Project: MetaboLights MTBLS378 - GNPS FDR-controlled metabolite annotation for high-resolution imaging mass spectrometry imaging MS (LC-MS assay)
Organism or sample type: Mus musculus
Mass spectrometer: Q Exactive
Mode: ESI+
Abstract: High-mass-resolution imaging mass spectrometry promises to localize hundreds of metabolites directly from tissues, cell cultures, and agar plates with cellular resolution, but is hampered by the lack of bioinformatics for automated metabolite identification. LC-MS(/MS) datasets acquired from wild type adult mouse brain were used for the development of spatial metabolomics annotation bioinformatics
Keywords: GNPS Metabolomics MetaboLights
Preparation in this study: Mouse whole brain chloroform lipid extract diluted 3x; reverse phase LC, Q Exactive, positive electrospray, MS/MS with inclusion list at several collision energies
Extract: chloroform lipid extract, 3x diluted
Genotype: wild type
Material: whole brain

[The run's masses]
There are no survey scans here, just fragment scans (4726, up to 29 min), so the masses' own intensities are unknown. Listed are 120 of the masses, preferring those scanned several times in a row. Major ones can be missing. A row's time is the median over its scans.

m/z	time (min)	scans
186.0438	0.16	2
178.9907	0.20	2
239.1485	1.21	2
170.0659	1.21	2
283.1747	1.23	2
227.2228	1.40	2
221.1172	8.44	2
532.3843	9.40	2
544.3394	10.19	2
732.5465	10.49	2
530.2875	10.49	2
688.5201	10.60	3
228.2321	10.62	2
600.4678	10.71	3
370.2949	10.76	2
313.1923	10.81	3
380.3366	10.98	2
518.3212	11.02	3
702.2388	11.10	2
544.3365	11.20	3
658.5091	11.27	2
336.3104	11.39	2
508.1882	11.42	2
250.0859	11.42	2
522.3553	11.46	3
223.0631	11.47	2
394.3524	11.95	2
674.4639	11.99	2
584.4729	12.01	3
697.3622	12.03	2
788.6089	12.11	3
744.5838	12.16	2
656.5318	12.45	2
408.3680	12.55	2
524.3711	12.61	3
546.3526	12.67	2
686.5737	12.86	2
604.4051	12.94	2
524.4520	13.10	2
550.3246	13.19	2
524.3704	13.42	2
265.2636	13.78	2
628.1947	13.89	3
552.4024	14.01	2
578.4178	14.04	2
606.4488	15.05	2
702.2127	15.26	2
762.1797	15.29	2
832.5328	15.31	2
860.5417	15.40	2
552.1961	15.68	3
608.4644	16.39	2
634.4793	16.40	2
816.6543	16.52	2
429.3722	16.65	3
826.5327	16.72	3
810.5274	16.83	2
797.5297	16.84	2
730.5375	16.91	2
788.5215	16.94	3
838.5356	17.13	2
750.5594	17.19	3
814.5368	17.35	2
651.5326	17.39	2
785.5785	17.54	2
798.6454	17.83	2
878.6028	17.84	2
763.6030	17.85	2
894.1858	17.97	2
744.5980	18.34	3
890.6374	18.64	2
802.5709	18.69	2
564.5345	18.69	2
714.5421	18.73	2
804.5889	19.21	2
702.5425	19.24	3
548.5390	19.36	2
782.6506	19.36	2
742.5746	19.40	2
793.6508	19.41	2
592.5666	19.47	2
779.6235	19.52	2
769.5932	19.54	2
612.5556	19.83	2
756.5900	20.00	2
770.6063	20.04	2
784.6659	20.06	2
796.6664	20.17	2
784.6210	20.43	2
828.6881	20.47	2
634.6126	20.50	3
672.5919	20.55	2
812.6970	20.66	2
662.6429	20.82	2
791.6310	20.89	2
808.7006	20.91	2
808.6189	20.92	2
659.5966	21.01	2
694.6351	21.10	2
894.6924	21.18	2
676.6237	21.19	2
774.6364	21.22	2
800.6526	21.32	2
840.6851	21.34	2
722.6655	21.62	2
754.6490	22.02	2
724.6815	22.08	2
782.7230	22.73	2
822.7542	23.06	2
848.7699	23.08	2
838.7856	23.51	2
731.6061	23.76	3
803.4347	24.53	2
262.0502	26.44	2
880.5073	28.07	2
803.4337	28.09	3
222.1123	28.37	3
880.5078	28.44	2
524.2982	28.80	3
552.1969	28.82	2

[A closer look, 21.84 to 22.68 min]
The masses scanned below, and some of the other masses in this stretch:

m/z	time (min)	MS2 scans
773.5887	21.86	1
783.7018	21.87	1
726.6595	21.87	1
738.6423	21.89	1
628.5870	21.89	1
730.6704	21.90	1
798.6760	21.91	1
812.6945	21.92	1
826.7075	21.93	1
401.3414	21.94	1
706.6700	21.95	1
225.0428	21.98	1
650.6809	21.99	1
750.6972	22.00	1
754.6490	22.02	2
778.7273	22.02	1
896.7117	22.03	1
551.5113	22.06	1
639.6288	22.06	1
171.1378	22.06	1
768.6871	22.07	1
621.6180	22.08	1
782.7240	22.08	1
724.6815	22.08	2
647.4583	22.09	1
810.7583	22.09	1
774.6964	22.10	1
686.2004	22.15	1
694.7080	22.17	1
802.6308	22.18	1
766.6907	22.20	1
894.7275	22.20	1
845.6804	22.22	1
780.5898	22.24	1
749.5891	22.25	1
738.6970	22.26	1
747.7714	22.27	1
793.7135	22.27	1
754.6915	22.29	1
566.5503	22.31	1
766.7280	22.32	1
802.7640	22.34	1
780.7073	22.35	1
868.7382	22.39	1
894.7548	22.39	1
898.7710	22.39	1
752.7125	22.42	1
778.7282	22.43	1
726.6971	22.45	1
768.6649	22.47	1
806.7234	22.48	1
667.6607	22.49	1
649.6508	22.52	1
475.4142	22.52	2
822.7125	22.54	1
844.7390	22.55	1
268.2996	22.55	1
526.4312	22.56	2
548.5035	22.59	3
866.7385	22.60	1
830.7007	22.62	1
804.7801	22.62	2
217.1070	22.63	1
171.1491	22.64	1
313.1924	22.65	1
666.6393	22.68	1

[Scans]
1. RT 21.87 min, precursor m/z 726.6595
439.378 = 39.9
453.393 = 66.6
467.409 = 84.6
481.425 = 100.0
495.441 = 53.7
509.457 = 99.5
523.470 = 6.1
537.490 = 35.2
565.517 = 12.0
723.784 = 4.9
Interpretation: triacylglycerol; TG 41:0; C44H84O6; [M+NH4]+.
Annotated peaks:
  439.378 C27H51O4+
  453.393 C28H53O4+
  467.409 C29H55O4+
  481.425 C30H57O4+
  495.441 C31H59O4+
  509.457 C32H61O4+
  523.470 C33H63O4+
  537.490 C34H65O4+ (loss of C10H23NO2)
  565.517 C36H69O4+ (loss of C8H19NO2)

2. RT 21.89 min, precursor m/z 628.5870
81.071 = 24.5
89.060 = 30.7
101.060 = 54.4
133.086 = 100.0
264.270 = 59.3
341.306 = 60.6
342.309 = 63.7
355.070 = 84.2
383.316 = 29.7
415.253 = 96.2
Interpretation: Likely formula C38H74O5 ([M+NH4]+, ion C38H78NO5+).

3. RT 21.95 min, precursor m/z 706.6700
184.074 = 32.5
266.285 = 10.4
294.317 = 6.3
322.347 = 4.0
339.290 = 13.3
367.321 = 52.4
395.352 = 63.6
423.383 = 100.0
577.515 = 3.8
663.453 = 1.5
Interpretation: Precursor ion composition C45H88NO4+; no structure assigned.
Annotated peaks:
  339.290 C21H39O3+
  367.321 C23H43O3+
  395.352 C25H47O3+
  423.383 C27H51O3+

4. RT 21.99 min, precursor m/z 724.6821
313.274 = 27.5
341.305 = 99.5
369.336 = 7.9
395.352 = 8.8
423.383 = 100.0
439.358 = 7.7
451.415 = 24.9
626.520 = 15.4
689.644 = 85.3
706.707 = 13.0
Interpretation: DG 18:0_24:1, C45H86O5, [M+NH4]+; diacylglycerol by its class-specific fragments.
Annotated peaks:
  313.274 C19H37O3+
  341.305 C21H41O3+
  369.336 C23H45O3+
  395.352 C25H47O3+
  423.383 C27H51O3+
  451.415 C29H55O3+
  689.644 C45H85O4+ (loss of H2O + NH3)

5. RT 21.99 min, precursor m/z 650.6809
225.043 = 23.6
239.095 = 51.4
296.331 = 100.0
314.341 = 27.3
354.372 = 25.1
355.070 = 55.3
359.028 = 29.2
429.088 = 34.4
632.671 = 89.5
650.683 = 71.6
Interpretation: Neutral losses: H2O to 632.671.

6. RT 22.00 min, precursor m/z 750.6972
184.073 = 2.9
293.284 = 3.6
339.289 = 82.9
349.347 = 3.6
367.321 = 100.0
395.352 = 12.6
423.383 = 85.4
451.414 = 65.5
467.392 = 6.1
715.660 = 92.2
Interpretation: [M+NH4]+ of DG 44:2, C47H88O5 (rule-based lipid annotation).
Annotated peaks:
  339.289 C21H39O3+
  367.321 C23H43O3+
  395.352 C25H47O3+
  423.383 C27H51O3+
  451.414 C29H55O3+
  715.660 C47H87O4+ (loss of H2O + NH3)

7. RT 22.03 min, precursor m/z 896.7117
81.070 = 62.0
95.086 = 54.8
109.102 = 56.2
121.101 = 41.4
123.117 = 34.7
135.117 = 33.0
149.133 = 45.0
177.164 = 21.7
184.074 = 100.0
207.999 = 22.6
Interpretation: phosphatidylcholine; PC 44:3; C52H98NO8P; [M+H]+.
Annotated peaks:
  81.070 C6H9+
  95.086 C7H11+
  109.102 C8H13+
  121.101 C9H13+
  123.117 C9H15+
  135.117 C10H15+
  149.133 C11H17+
  177.164 C13H21+

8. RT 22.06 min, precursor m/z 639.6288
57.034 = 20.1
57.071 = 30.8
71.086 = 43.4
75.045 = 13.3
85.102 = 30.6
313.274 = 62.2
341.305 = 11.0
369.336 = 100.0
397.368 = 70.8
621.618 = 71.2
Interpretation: Ion formula C41H83O4+; adduct and structure open. Likely class: Glycerolipids.
Annotated peaks:
  57.034 C3H5O+
  57.071 C4H9+
  71.086 C5H11+
  75.045 C3H7O2+
  85.102 C6H13+
  313.274 C19H37O3+
  341.305 C21H41O3+
  369.336 C23H45O3+
  397.368 C25H49O3+
  621.618 C41H81O3+ (loss of H2O)

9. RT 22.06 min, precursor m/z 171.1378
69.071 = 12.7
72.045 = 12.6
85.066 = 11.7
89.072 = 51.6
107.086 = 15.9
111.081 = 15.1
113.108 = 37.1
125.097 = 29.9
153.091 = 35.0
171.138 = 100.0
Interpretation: Neutral losses: C2H6O to 125.097. By mass alone: 125.097 C8H13O+, 111.081 C7H11O+, 69.071 C5H9+.

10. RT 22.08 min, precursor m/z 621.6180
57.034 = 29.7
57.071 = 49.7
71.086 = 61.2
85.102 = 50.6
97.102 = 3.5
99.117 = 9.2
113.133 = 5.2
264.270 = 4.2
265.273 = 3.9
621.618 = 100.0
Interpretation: Ion formula probably C41H81O3+.
Annotated peaks:
  57.034 C3H5O+
  57.071 C4H9+
  71.086 C5H11+
  85.102 C6H13+
  97.102 C7H13+
  99.117 C7H15+
  113.133 C8H17+
  621.618 C41H81O3+ precursor

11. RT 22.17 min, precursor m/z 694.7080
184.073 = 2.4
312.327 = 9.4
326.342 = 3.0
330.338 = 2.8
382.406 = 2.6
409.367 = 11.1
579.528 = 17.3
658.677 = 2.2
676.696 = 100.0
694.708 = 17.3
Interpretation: Neutral losses: H2O to 676.696. Tentative formulas, best first: C45H92NO3+ 0.93. Top candidate: [M+H]+ of C45H91NO3. Assuming C45H92NO3+: fragment formulas: 676.696 C45H90NO2+, 312.327 C20H42NO+.

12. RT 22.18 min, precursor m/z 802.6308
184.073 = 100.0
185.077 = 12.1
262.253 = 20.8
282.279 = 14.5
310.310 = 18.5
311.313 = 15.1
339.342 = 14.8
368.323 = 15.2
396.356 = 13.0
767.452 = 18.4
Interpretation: Fragments are those of a phosphatidylcholine. Mass fits PC 37:1, C45H88NO8P, as [M+H]+.
Annotated peaks:
  262.253 C18H32N+
  282.279 C18H36NO+
  310.310 C20H40NO+

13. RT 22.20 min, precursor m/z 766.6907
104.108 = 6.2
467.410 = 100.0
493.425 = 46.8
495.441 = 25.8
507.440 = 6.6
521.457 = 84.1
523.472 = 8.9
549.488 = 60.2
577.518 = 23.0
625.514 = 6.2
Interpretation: Lipid: TG 44:1 (C47H88O6, [M+NH4]+).
Annotated peaks:
  467.410 C29H55O4+
  493.425 C31H57O4+
  495.441 C31H59O4+
  507.440 C32H59O4+
  521.457 C33H61O4+
  523.472 C33H63O4+
  549.488 C35H65O4+
  577.518 C37H69O4+ (loss of C10H23NO2)

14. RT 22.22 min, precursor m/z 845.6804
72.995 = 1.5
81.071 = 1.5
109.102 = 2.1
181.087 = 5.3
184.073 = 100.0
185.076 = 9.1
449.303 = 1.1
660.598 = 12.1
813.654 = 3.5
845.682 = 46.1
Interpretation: Ion formula probably C48H95NO8P+. The selected precursor is its M+1 isotope peak.

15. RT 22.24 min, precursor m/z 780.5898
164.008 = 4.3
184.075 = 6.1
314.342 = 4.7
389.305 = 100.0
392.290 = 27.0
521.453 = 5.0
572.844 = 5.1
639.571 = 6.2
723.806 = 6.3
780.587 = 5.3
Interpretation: Ion formula C45H83NO7P+; adduct and structure open. Likely class: Glycerophospholipids.
Annotated peaks:
  314.342 C20H44NO+
  389.305 C25H41O3+
  392.290 C24H40O4+•
  639.571 C43H75O3+ (loss of C2H8NO4P)
  780.587 C45H83NO7P+ precursor

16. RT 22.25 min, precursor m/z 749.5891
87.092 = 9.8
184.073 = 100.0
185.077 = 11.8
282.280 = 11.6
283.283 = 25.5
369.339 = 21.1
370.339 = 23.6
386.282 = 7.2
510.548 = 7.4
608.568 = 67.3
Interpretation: Ion formula probably C41H83NO8P+. The selected precursor is its M+1 isotope peak.

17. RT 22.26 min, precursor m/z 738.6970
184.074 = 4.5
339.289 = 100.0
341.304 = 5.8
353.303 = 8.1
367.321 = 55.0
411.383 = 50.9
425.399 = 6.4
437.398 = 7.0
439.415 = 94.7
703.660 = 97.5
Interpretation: diacylglycerol; DG 43:1; C46H88O5; [M+NH4]+.
Annotated peaks:
  339.289 C21H39O3+
  341.304 C21H41O3+
  367.321 C23H43O3+
  411.383 C26H51O3+
  425.399 C27H53O3+
  437.398 C28H53O3+
  439.415 C28H55O3+
  703.660 C46H87O4+ (loss of H2O + NH3)

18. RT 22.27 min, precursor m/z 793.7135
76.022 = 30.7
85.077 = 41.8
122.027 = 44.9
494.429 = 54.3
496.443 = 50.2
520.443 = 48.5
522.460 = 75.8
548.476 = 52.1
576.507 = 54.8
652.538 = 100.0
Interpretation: By mass alone: 85.077 C4H9N2+.

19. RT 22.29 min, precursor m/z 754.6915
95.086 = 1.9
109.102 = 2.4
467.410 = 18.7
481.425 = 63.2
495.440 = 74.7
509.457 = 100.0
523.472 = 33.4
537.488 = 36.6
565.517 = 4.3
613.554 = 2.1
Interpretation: triacylglycerol; TG 43:0; C46H88O6; [M+NH4]+.
Annotated peaks:
  467.410 C29H55O4+
  481.425 C30H57O4+
  495.440 C31H59O4+
  509.457 C32H61O4+
  523.472 C33H63O4+
  537.488 C34H65O4+
  565.517 C36H69O4+ (loss of C10H23NO2)

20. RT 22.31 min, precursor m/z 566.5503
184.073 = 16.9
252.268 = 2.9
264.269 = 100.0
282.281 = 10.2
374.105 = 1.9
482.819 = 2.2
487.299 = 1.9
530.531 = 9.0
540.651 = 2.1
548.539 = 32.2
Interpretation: Fragments are those of a ceramide. Mass fits Cer 18:1;O2/18:0, C36H71NO3, as [M+H]+. Double-bond positions are not determined.
Annotated peaks:
  264.269 C18H34N+
  530.531 C36H68NO+ (loss of 2 H2O)
  548.539 C36H70NO2+ (loss of H2O)

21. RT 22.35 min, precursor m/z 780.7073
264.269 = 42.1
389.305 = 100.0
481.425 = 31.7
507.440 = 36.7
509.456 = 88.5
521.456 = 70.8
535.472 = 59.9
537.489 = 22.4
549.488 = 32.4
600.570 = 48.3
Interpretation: Ion formula C48H94NO6+; adduct and structure open. Likely class: Glycerolipids.
Annotated peaks:
  264.269 C18H34N+
  389.305 C25H41O3+
  481.425 C30H57O4+
  507.440 C32H59O4+
  509.456 C32H61O4+
  521.456 C33H61O4+
  535.472 C34H63O4+
  537.489 C34H65O4+
  549.488 C35H65O4+

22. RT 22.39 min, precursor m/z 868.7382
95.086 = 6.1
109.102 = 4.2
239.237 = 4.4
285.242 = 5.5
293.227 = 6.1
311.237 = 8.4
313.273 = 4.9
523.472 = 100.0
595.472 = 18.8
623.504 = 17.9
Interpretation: Lipid: TG 52:6 (C55H94O6, [M+NH4]+).
Annotated peaks:
  95.086 C7H11+
  109.102 C8H13+
  239.237 C16H31O+
  285.242 C17H33O3+
  293.227 C22H29+
  311.237 C22H31O+
  313.273 C19H37O3+
  523.472 C33H63O4+
  595.472 C39H63O4+
  623.504 C41H67O4+

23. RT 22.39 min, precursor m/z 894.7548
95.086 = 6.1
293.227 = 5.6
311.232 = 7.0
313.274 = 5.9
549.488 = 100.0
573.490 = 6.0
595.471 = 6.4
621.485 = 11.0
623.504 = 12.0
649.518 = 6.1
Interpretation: [M+NH4]+ of TG 54:7, C57H96O6 (rule-based lipid annotation).
Annotated peaks:
  95.086 C7H11+
  293.227 C22H29+
  313.274 C19H37O3+
  549.488 C35H65O4+
  573.490 C37H65O4+
  595.471 C39H63O4+
  621.485 C41H65O4+
  623.504 C41H67O4+
  649.518 C43H69O4+

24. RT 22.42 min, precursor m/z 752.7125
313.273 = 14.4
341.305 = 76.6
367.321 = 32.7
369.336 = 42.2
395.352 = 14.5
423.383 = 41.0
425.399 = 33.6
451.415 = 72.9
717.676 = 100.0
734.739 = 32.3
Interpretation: Lipid: DG 44:1 (C47H90O5, [M+NH4]+).
Annotated peaks:
  313.273 C19H37O3+
  341.305 C21H41O3+
  367.321 C23H43O3+
  369.336 C23H45O3+
  395.352 C25H47O3+
  423.383 C27H51O3+
  425.399 C27H53O3+
  451.415 C29H55O3+
  717.676 C47H89O4+ (loss of H2O + NH3)

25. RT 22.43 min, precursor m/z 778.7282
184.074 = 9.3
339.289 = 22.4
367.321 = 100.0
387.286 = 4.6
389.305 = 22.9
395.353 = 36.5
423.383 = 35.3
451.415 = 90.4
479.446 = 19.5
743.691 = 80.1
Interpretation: Likely formula C49H92O5 ([M+NH4]+, ion C49H96NO5+). Likely class: Glycerolipids.
Annotated peaks:
  339.289 C21H39O3+
  367.321 C23H43O3+
  389.305 C25H41O3+
  395.353 C25H47O3+
  423.383 C27H51O3+
  451.415 C29H55O3+
  479.446 C31H59O3+
  743.691 C49H91O4+ (loss of H2O + NH3)

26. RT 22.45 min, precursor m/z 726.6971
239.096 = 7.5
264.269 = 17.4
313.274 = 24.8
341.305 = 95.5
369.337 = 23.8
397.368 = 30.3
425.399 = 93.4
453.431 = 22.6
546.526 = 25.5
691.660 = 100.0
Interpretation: Fragments are those of a diacylglycerol. Mass fits DG 18:0_24:0, C45H88O5, as [M+NH4]+.
Annotated peaks:
  264.269 C18H34N+
  313.274 C19H37O3+
  341.305 C21H41O3+
  369.337 C23H45O3+
  397.368 C25H49O3+
  425.399 C27H53O3+
  453.431 C29H57O3+
  691.660 C45H87O4+ (loss of H2O + NH3)

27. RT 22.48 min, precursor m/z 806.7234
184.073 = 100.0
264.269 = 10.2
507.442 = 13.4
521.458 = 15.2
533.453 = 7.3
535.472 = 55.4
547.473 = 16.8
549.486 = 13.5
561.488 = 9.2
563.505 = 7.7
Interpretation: triacylglycerol; TG 47:2; C50H92O6; [M+NH4]+.
Annotated peaks:
  264.269 C18H34N+
  507.442 C32H59O4+
  521.458 C33H61O4+
  535.472 C34H63O4+
  547.473 C35H63O4+
  549.486 C35H65O4+
  561.488 C36H65O4+
  563.505 C36H67O4+

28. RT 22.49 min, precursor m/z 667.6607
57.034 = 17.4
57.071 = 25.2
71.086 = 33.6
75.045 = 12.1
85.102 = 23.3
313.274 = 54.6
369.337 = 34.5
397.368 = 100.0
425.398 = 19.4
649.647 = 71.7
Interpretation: Ion formula C43H87O4+; adduct and structure open. Likely class: Glycerolipids.
Annotated peaks:
  57.034 C3H5O+
  57.071 C4H9+
  71.086 C5H11+
  75.045 C3H7O2+
  85.102 C6H13+
  313.274 C19H37O3+
  369.337 C23H45O3+
  397.368 C25H49O3+
  425.398 C27H53O3+
  649.647 C43H85O3+ (loss of H2O)

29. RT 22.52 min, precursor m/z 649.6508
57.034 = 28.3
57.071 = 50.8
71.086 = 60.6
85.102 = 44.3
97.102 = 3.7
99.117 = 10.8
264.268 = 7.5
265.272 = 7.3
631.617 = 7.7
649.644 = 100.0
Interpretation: By mass alone: 99.117 C7H15+, 97.102 C7H13+, 85.102 C6H13+.

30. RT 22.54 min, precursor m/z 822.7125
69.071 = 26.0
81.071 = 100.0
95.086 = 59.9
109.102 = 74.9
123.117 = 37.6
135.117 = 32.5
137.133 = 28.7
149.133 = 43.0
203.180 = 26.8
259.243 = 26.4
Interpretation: By mass alone: 149.133 C11H17+, 137.133 C10H17+, 135.117 C10H15+, 123.117 C9H15+, 109.102 C8H13+, 95.086 C7H11+, 81.071 C6H9+.

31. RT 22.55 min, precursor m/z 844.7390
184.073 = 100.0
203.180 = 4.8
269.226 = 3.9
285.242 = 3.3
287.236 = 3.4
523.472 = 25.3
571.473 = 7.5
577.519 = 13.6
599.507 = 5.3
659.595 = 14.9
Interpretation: Lipid: TG 50:4 (C53H94O6, [M+NH4]+).
Annotated peaks:
  203.180 C15H23+
  523.472 C33H63O4+
  571.473 C37H63O4+
  577.519 C37H69O4+
  659.595 C43H79O4+ (loss of C10H19NO2)

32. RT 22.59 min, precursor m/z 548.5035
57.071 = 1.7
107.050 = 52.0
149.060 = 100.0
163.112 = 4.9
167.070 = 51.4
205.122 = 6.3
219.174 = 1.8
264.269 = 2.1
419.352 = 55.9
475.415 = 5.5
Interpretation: Likely Irganox 1076, CCCCCCCCCCCCCCCCCCOC(=O)CCc1cc(C(C)(C)C)c(O)c(C(C)(C)C)c1 or a close isomer (C35H62O3, [M+NH4]+). Likely class: Fatty Acyls.
Annotated peaks:
  107.050 C7H7O+
  149.060 C9H9O2+
  163.112 C11H15O+
  167.070 C9H11O3+
  205.122 C13H17O2+
  419.352 C27H47O3+ (loss of C8H19N)
  475.415 C31H55O3+ (loss of C4H11N)

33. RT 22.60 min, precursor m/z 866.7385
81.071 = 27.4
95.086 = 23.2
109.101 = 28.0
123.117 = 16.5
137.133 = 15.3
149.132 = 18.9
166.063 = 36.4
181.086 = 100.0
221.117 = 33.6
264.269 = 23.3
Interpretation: By mass alone: 149.132 C11H17+, 137.133 C10H17+, 123.117 C9H15+, 109.101 C8H13+, 95.086 C7H11+, 81.071 C6H9+.

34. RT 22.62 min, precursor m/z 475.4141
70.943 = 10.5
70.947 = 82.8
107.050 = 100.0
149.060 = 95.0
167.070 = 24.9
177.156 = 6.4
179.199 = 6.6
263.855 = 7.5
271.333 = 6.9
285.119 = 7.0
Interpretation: Ion formula probably C31H55O3+.
Candidates for C31H54O3 [M+H]+, with the chance of each:
  octadecyl 3-(3-tert-butyl-4-hydroxyphenyl)propanoate, CCCCCCCCCCCCCCCCCCOC(=O)CCc1ccc(O)c(C(C)(C)C)c1 8%
  CCCCCCCCCCCCCCCCCCCCCC(=O)OCCCc1ccc(O)cc1 5%
  CCCCCCCCCCCCCCCCCCCCCCOC(=O)CCc1ccc(O)cc1 (in silico) 3%
  something else 84%
Annotated peaks:
  107.050 C7H7O+
  149.060 C9H9O2+
  167.070 C9H11O3+

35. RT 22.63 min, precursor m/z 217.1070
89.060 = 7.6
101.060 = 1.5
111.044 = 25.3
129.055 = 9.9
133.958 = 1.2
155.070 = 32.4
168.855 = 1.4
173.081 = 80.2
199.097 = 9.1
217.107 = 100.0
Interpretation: Tentatively Lactone G (AA-DEG), O=C1CCCCC(=O)OCCOCCO1 (C10H16O5, [M+H]+). A better scan would help confirm this.
Candidates for C10H16O5 [M+H]+, with the chance of each:
  Lactone G (AA-DEG), O=C1CCCCC(=O)OCCOCCO1 58%
  something else 42%
Annotated peaks:
  89.060 C4H9O2+ (loss of C6H8O3)
  111.044 C6H7O2+ (loss of C4H10O3)
  129.055 C6H9O3+ (loss of C4H8O2)
  155.070 C8H11O3+ (loss of C2H6O2)
  173.081 C8H13O4+ (loss of C2H4O)
  199.097 C10H15O4+ (loss of H2O)
  217.107 C10H17O5+ precursor

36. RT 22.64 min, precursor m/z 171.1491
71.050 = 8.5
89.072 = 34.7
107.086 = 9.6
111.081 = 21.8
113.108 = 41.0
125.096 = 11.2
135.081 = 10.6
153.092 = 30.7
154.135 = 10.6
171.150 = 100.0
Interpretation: Ion formula C9H19N2O+; adduct and structure open. A better scan would help confirm this.
Candidates for C9H18N2O [M+H]+, with the chance of each:
  3-Cyclohexyl-1,1-dimethylurea, CN(C)C(=O)NC1CCCCC1 15%
  something else 85%
Annotated peaks:
  71.050 C4H7O+ (loss of C5H12N2)
  89.072 C3H9N2O+ (loss of C6H10)
  107.086 C8H11+
  111.081 C7H11O+ (loss of C2H8N2)
  113.108 C6H13N2+ (loss of C3H6O)
  125.096 C8H13O+ (loss of CH6N2)
  171.150 C9H19N2O+ precursor

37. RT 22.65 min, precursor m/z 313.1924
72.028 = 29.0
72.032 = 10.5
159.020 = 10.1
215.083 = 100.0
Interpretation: Ion formula probably C17H30O3P+. A better scan would help confirm this.
Annotated peaks:
  159.020 C6H8O3P+ (loss of C11H22)
  215.083 C10H16O3P+ (loss of C7H14)

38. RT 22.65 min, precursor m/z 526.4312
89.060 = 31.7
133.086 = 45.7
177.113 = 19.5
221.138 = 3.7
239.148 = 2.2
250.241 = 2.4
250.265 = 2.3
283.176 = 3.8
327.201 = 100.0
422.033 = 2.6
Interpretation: Likely formula C27H56O8 ([M+NH4]+, ion C27H60NO8+). Likely class: Organooxygen compounds.
Annotated peaks:
  327.201 C14H31O8+ (loss of C13H29N)

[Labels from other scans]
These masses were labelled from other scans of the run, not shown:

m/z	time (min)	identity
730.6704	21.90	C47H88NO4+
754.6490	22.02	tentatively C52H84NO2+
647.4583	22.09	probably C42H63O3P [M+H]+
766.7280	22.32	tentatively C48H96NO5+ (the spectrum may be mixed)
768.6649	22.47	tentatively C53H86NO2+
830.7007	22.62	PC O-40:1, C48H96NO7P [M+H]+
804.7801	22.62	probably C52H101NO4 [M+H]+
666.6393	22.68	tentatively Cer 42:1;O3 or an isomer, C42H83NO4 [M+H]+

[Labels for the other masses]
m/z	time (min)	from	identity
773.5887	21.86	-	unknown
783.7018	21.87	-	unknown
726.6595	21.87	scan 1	TG 41:0, C44H84O6 [M+NH4]+
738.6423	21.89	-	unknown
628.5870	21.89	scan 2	probably C38H74O5 [M+NH4]+
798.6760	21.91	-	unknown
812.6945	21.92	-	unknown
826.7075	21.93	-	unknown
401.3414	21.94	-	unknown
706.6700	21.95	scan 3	C45H88NO4+
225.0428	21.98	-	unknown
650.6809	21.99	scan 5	unknown
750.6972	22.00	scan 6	DG 44:2, C47H88O5 [M+NH4]+
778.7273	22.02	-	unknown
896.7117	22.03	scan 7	PC 44:3, C52H98NO8P [M+H]+
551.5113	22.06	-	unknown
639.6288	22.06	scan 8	C41H83O4+
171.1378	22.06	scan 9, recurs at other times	unknown (perhaps background, or a peak's tail)
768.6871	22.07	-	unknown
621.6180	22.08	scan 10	tentatively C41H81O3+
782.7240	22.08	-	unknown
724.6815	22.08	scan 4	DG 18:0_24:1, C45H86O5 [M+NH4]+
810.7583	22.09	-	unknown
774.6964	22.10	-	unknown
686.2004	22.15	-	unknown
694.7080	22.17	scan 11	unknown
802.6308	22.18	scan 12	PC 37:1, C45H88NO8P [M+H]+
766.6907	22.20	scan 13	TG 44:1, C47H88O6 [M+NH4]+
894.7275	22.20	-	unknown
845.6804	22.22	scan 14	perhaps an isotope peak of C48H95NO8P+
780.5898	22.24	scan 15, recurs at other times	C45H83NO7P+ (perhaps background, or a peak's tail)
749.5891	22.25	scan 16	perhaps an isotope peak of C41H83NO8P+
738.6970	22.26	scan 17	DG 43:1, C46H88O5 [M+NH4]+
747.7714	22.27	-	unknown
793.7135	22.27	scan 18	unknown
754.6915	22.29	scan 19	TG 43:0, C46H88O6 [M+NH4]+
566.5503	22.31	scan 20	Cer 18:1;O2/18:0, C36H71NO3 [M+H]+
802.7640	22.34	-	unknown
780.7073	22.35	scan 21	C48H94NO6+
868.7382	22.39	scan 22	TG 52:6, C55H94O6 [M+NH4]+
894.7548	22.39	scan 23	TG 54:7, C57H96O6 [M+NH4]+
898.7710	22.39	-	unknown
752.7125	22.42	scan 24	DG 44:1, C47H90O5 [M+NH4]+
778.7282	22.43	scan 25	probably C49H92O5 [M+NH4]+
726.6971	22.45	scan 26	DG 18:0_24:0, C45H88O5 [M+NH4]+
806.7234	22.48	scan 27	TG 47:2, C50H92O6 [M+NH4]+
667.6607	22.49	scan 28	C43H87O4+
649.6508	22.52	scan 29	unknown
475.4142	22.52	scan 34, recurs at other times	tentatively C31H55O3+ (perhaps background, or a peak's tail)
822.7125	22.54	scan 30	unknown
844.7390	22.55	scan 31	TG 50:4, C53H94O6 [M+NH4]+
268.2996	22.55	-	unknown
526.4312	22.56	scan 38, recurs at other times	probably C27H56O8 [M+NH4]+ (perhaps background, or a peak's tail)
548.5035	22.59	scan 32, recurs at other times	likely Irganox 1076 or an isomer, C35H62O3 [M+NH4]+, usually a lab contaminant (perhaps background, or a peak's tail)
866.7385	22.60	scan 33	unknown
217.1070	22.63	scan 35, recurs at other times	tentatively Lactone G (AA-DEG), C10H16O5 [M+H]+, usually a lab contaminant (perhaps background, or a peak's tail)
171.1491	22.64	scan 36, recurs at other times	probably C9H19N2O+ (perhaps background, or a peak's tail)
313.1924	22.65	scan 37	tentatively C17H30O3P+